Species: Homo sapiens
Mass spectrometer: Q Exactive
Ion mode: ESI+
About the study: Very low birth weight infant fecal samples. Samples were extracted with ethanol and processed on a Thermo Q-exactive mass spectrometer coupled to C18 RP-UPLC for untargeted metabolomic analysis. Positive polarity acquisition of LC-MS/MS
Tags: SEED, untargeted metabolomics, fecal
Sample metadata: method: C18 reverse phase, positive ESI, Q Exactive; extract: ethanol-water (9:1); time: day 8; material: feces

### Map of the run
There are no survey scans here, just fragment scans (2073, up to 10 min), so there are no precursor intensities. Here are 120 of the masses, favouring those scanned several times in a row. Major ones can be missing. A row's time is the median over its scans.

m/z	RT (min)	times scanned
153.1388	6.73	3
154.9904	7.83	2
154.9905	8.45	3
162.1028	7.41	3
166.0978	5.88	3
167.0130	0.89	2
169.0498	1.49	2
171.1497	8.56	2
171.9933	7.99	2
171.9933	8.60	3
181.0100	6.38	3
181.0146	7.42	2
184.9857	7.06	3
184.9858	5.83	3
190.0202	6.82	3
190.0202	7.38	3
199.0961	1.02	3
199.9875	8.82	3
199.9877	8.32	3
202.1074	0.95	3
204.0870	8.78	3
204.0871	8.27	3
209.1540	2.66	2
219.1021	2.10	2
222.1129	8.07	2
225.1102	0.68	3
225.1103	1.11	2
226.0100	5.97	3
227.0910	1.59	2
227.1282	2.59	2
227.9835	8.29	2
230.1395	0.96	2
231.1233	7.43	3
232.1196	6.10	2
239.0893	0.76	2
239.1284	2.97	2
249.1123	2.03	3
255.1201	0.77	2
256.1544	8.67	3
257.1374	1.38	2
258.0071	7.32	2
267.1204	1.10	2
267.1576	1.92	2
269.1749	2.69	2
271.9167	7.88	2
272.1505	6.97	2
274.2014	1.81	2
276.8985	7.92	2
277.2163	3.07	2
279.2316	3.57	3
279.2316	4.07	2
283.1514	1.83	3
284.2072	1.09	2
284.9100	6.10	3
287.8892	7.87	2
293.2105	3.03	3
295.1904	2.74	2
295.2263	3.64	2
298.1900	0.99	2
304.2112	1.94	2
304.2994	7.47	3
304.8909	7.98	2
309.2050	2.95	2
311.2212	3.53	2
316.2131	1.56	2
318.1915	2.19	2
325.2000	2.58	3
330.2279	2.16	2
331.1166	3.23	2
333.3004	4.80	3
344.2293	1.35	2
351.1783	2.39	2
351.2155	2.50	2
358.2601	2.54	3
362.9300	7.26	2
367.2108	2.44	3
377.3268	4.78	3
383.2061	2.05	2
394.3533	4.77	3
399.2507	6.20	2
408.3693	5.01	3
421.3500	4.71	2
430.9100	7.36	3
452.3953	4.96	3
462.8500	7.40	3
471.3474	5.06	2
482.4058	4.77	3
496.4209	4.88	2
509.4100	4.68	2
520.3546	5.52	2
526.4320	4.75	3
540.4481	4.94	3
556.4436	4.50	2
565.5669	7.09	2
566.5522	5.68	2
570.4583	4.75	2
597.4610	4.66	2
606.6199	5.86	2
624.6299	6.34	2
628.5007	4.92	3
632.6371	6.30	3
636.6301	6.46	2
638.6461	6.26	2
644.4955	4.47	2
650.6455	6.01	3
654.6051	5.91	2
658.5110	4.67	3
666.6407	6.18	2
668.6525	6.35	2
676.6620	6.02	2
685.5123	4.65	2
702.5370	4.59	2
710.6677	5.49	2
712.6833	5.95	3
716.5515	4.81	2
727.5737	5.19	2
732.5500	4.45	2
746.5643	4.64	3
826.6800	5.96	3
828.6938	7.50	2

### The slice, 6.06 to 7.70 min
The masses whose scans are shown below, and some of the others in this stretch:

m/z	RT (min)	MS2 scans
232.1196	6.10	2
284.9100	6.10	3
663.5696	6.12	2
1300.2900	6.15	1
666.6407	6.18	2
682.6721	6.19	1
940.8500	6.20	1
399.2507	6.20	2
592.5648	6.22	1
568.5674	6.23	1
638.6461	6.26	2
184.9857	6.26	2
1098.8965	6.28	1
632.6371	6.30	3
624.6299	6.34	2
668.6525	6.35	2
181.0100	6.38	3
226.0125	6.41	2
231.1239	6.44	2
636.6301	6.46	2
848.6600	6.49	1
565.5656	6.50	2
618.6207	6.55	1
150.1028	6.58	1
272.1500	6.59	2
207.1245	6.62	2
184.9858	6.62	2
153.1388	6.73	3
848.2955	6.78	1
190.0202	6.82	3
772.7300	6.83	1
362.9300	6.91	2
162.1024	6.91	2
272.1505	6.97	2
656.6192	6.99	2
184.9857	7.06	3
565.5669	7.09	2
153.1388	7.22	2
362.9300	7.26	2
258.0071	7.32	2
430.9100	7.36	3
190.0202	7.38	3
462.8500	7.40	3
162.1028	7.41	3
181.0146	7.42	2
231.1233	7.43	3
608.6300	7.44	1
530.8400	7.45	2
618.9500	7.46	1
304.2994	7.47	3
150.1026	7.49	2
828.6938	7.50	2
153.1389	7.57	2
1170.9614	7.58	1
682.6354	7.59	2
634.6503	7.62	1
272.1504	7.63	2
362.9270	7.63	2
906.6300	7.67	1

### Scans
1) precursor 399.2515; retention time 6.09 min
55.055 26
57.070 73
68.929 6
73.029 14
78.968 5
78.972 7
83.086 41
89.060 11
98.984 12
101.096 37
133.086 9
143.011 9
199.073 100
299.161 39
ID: Best structure, with high confidence: Tri(butoxyethyl)phosphate, CCCCOCCOP(=O)(OCCOCCCC)OCCOCCCC (C18H39O7P, [M+H]+).
Annotated peaks:
m/z 55.055 C4H7+
m/z 57.070 C4H9+ (*CCCC)
m/z 73.029 C3H5O2+
m/z 83.086 C6H11+
m/z 89.060 C4H9O2+
m/z 98.984 H4O4P+
m/z 101.096 C6H13O+ (*CCOCCCC)
m/z 133.086 C6H13O3+
m/z 143.011 C2H8O5P+
m/z 199.073 C6H16O5P+
m/z 299.161 C12H28O6P+ (*OP(=O)(OCCOCCCC)OCCOCCCC)
Ranked candidates for C18H39O7P [M+H]+:
Tri(butoxyethyl)phosphate, CCCCOCCOP(=O)(OCCOCCCC)OCCOCCCC: 0.96
not listed: 0.04

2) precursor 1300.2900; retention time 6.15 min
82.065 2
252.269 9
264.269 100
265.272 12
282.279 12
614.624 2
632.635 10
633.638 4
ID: Composition C84H167N2O6+; not identified further.
Annotated peaks:
m/z 252.269 C17H34N+
m/z 264.269 C18H34N+
m/z 282.279 C18H36NO+

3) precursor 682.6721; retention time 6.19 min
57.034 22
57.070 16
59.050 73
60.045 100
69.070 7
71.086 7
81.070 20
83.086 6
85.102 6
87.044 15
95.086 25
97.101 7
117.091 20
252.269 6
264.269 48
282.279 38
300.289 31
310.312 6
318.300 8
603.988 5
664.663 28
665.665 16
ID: Ion C43H88NO4+, likely [M+H]+ of C43H87NO4; structure open.
Annotated peaks:
m/z 57.034 C3H5O+
m/z 57.070 C4H9+
m/z 59.050 C3H7O+
m/z 60.045 C2H6NO+
m/z 69.070 C5H9+
m/z 71.086 C5H11+
m/z 81.070 C6H9+
m/z 83.086 C6H11+
m/z 85.102 C6H13+
m/z 87.044 C4H7O2+
m/z 95.086 C7H11+
m/z 97.101 C7H13+
m/z 117.091 C6H13O2+
m/z 252.269 C17H34N+
m/z 264.269 C18H34N+
m/z 282.279 C18H36NO+
m/z 300.289 C18H38NO2+
m/z 310.312 C20H40NO+
m/z 318.300 C18H40NO3+
m/z 664.663 C43H86NO3+ (H2O lost)

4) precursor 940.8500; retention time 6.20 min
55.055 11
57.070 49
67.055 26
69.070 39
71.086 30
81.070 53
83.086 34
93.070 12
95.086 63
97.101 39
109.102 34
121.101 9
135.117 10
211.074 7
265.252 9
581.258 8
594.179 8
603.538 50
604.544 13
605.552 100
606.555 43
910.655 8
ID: Low-mass fragments fit 135.117 C10H15+, 121.101 C9H13+, 109.102 C8H13+, 97.101 C7H13+, 95.086 C7H11+, 93.070 C7H9+, 83.086 C6H11+, 81.070 C6H9+, 71.086 C5H11+, 69.070 C5H9+, 67.055 C5H7+, 57.070 C4H9+, 55.055 C4H7+.

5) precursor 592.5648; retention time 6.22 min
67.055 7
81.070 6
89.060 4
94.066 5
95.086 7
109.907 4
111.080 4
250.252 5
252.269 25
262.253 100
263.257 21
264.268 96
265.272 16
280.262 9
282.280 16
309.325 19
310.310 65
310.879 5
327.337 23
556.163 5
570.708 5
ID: ceramide; Cer 38:2;O2; C38H73NO3; [M+H]+. Sum composition; the individual chains are not resolved.
Annotated peaks:
m/z 67.055 C5H7+
m/z 81.070 C6H9+
m/z 94.066 C6H8N+
m/z 95.086 C7H11+
m/z 111.080 C7H11O+
m/z 250.252 C17H32N+
m/z 252.269 C17H34N+
m/z 262.253 C18H32N+
m/z 264.268 C18H34N+
m/z 280.262 C18H34NO+
m/z 282.280 C18H36NO+
m/z 310.310 C20H40NO+

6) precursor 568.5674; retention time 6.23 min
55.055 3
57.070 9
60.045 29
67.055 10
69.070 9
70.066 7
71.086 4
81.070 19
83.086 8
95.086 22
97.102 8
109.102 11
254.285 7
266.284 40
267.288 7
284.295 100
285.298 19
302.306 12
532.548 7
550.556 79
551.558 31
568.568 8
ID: Tentative: Cer 36:0;O2 (C36H73NO3, [M+H]+).
Annotated peaks:
m/z 95.086 C7H11+
m/z 97.102 C7H13+
m/z 109.102 C8H13+
m/z 254.285 C17H36N+
m/z 266.284 C18H36N+
m/z 284.295 C18H38NO+
m/z 302.306 C18H40NO2+
m/z 532.548 C36H70NO+ (2 H2O lost)
m/z 550.556 C36H72NO2+ (H2O lost)
m/z 568.568 C36H74NO3+ (precursor)

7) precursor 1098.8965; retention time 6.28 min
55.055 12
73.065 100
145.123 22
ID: Low-mass fragments fit 73.065 C4H9O+, 55.055 C4H7+.

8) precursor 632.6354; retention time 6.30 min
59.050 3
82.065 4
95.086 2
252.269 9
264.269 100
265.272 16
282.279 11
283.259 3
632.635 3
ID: [M+H-H2O]+ of Cer 18:1;O2/24:0, C42H83NO3 (rule-based lipid annotation).
Annotated peaks:
m/z 252.269 C17H34N+
m/z 264.269 C18H34N+
m/z 282.279 C18H36NO+
m/z 632.635 C42H82NO2+ (precursor)

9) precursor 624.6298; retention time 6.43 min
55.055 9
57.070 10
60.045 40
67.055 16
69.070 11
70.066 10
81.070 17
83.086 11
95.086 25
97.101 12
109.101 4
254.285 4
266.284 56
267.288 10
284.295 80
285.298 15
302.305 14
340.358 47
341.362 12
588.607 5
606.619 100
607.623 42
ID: Tentative: Cer 40:0;O2 (C40H81NO3, [M+H]+).
Annotated peaks:
m/z 95.086 C7H11+
m/z 97.101 C7H13+
m/z 109.101 C8H13+
m/z 254.285 C17H36N+
m/z 266.284 C18H36N+
m/z 284.295 C18H38NO+
m/z 302.305 C18H40NO2+
m/z 340.358 C22H46NO+
m/z 588.607 C40H78NO+ (2 H2O lost)
m/z 606.619 C40H80NO2+ (H2O lost)

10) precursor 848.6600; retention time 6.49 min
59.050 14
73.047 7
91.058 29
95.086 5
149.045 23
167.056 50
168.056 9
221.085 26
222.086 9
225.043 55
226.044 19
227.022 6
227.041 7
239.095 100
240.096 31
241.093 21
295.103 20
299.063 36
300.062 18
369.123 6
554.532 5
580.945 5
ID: Probably HexCer 42:2;O3, C48H91NO9, as [M+Na]+. This ion alone may not settle the call.
Annotated peaks:
m/z 59.050 C3H7O+
m/z 95.086 C7H11+
m/z 149.045 C5H9O5+
m/z 167.056 C5H11O6+
m/z 221.085 C15H11NO+•
m/z 227.041 C6H11O9+
m/z 239.095 C15H13NO2+•
m/z 241.093 C8H17O8+
m/z 295.103 C11H19O9+

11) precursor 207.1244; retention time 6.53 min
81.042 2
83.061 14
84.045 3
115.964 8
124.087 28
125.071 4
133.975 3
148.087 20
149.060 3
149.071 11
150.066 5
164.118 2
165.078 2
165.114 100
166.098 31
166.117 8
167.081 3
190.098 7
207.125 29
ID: Composition C10H15N4O+; not identified further.
Annotated peaks:
m/z 83.061 C4H7N2+
m/z 124.087 C6H10N3+ (C4H5NO lost)
m/z 148.087 C8H10N3+ (C2H5NO lost)
m/z 149.071 C8H9N2O+ (C2H6N2 lost)
m/z 150.066 C7H8N3O+ (C3H7N lost)
m/z 165.114 C8H13N4+ (C2H2O lost)
m/z 166.098 C8H12N3O+ (C2H3N lost)
m/z 190.098 C10H12N3O+ (NH3 lost)
m/z 207.125 C10H15N4O+ (precursor)

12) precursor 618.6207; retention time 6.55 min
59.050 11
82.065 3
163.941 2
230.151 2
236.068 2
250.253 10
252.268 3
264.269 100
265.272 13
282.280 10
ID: Fragments are those of a ceramide. Mass fits Cer 18:1;O2/23:0, C41H81NO3, as [M+H-H2O]+.
Annotated peaks:
m/z 59.050 C3H7O+
m/z 250.253 C17H32N+
m/z 264.269 C18H34N+
m/z 282.280 C18H36NO+

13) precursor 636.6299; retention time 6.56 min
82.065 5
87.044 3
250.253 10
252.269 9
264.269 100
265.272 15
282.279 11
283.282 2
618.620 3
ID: The fragments point to ceramide: Cer 18:1;O2/23:0, C41H81NO3, [M+H]+.
Annotated peaks:
m/z 82.065 C5H8N+
m/z 250.253 C17H32N+
m/z 252.269 C17H34N+
m/z 264.269 C18H34N+
m/z 282.279 C18H36NO+

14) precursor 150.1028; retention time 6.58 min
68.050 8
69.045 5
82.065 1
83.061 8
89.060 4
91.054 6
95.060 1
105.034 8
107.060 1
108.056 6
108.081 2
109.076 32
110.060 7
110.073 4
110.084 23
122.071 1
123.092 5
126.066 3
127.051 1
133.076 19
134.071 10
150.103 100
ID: Composition C8H12N3+; not identified further.
Annotated peaks:
m/z 68.050 C4H6N+ (C4H6N2 lost)
m/z 69.045 C3H5N2+ (C5H7N lost)
m/z 83.061 C4H7N2+ (C4H5N lost)
m/z 91.054 C7H7+ (CH5N3 lost)
m/z 108.056 C5H6N3+ (C3H6 lost)
m/z 108.081 C7H10N+ (CH2N2 lost)
m/z 109.076 C6H9N2+ (C2H3N lost)
m/z 123.092 C7H11N2+ (HCN lost)
m/z 133.076 C8H9N2+ (NH3 lost)
m/z 134.071 C7H8N3+ (CH4 lost)
m/z 150.103 C8H12N3+ (precursor)

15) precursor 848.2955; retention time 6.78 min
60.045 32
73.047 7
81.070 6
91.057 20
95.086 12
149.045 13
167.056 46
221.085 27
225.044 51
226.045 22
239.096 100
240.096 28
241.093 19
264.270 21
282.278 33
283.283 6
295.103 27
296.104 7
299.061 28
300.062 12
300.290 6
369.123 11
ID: Reads as siloxane background ion.

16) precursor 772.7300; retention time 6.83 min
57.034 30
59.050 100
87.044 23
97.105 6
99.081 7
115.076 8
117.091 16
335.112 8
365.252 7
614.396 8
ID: Low-mass fragments fit 87.044 C4H7O2+, 59.050 C3H7O+, 57.034 C3H5O+.

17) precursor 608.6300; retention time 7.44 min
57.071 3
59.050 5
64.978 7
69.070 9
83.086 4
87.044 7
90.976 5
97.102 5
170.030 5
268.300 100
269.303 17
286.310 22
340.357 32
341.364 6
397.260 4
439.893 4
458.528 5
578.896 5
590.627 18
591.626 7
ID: Ion C40H82NO2+, likely [M+H]+ of C40H81NO2; structure open.
Annotated peaks:
m/z 59.050 C3H7O+
m/z 69.070 C5H9+
m/z 87.044 C4H7O2+
m/z 97.102 C7H13+
m/z 268.300 C18H38N+
m/z 286.310 C18H40NO+
m/z 340.357 C22H46NO+
m/z 590.627 C40H80NO+ (H2O lost)

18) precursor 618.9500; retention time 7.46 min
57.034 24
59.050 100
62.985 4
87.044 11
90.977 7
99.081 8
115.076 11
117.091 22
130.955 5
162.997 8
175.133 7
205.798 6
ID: Low-mass fragments fit 87.044 C4H7O2+, 59.050 C3H7O+, 57.034 C3H5O+.

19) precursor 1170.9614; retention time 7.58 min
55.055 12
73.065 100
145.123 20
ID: Low-mass fragments fit 73.065 C4H9O+, 55.055 C4H7+.

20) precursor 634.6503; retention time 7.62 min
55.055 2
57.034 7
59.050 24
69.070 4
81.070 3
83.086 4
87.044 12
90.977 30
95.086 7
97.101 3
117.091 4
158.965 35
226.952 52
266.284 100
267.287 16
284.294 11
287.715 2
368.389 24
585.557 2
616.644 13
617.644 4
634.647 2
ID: Composition C42H84NO2+; not identified further.
Annotated peaks:
m/z 57.034 C3H5O+
m/z 59.050 C3H7O+
m/z 69.070 C5H9+
m/z 87.044 C4H7O2+
m/z 95.086 C7H11+
m/z 117.091 C6H13O2+
m/z 266.284 C18H36N+
m/z 284.294 C18H38NO+
m/z 368.389 C24H50NO+
m/z 634.647 C42H84NO2+ (precursor)

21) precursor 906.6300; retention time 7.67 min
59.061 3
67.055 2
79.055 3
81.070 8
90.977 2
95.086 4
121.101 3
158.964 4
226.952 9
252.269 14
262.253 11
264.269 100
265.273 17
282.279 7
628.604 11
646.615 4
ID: Tentative composition C48H92NO12S+.
Annotated peaks:
m/z 81.070 C6H9+
m/z 252.269 C17H34N+
m/z 262.253 C18H32N+
m/z 264.269 C18H34N+
m/z 282.279 C18H36NO+

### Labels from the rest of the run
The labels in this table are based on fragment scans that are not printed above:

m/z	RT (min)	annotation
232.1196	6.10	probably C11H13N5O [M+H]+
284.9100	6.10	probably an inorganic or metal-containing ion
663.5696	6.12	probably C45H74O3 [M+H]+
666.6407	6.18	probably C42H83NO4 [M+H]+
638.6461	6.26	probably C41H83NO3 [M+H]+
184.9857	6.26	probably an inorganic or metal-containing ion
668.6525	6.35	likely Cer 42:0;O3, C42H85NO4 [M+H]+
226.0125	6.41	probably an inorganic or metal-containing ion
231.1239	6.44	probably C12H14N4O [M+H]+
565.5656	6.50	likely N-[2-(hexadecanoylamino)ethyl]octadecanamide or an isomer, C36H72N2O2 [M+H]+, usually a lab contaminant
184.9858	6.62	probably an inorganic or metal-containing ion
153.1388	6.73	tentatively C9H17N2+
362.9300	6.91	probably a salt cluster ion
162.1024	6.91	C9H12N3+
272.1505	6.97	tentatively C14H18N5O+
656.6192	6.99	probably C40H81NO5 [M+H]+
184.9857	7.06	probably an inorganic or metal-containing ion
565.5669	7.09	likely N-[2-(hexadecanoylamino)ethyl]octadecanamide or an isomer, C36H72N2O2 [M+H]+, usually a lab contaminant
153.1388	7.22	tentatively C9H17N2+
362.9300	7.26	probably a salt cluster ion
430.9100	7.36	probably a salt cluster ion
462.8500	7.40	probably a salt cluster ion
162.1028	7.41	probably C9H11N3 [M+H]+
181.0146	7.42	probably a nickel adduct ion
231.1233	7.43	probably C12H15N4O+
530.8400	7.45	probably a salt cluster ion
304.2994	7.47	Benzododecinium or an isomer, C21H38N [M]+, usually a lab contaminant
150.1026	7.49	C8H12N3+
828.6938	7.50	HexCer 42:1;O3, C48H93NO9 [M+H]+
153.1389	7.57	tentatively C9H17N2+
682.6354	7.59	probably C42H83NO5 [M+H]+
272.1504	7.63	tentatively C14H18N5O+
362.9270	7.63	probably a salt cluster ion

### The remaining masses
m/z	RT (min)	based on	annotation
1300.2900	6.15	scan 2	C84H167N2O6+
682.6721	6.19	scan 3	probably C43H87NO4 [M+H]+
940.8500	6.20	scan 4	unassigned
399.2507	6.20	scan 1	Tri(butoxyethyl)phosphate, C18H39O7P [M+H]+, usually a lab contaminant
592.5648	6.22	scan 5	Cer 38:2;O2, C38H73NO3 [M+H]+
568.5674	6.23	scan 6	tentatively Cer 36:0;O2 or an isomer, C36H73NO3 [M+H]+
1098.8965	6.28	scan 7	unassigned
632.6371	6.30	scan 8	Cer 18:1;O2/24:0, C42H83NO3 [M+H-H2O]+
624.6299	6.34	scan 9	tentatively Cer 40:0;O2 or an isomer, C40H81NO3 [M+H]+
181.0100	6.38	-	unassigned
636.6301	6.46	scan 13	Cer 18:1;O2/23:0, C41H81NO3 [M+H]+
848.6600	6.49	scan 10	likely HexCer 42:2;O3, C48H91NO9 [M+Na]+
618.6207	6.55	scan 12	Cer 18:1;O2/23:0, C41H81NO3 [M+H-H2O]+
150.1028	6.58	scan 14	C8H12N3+
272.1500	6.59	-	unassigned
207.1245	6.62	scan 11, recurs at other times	C10H15N4O+ (perhaps background, or a peak's tail)
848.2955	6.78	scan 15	probably a siloxane background ion
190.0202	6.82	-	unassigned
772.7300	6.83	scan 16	unassigned
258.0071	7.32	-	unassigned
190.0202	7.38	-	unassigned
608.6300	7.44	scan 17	probably C40H81NO2 [M+H]+
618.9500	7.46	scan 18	unassigned
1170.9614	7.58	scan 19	unassigned
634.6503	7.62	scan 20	C42H84NO2+
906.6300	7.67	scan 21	tentatively C48H92NO12S+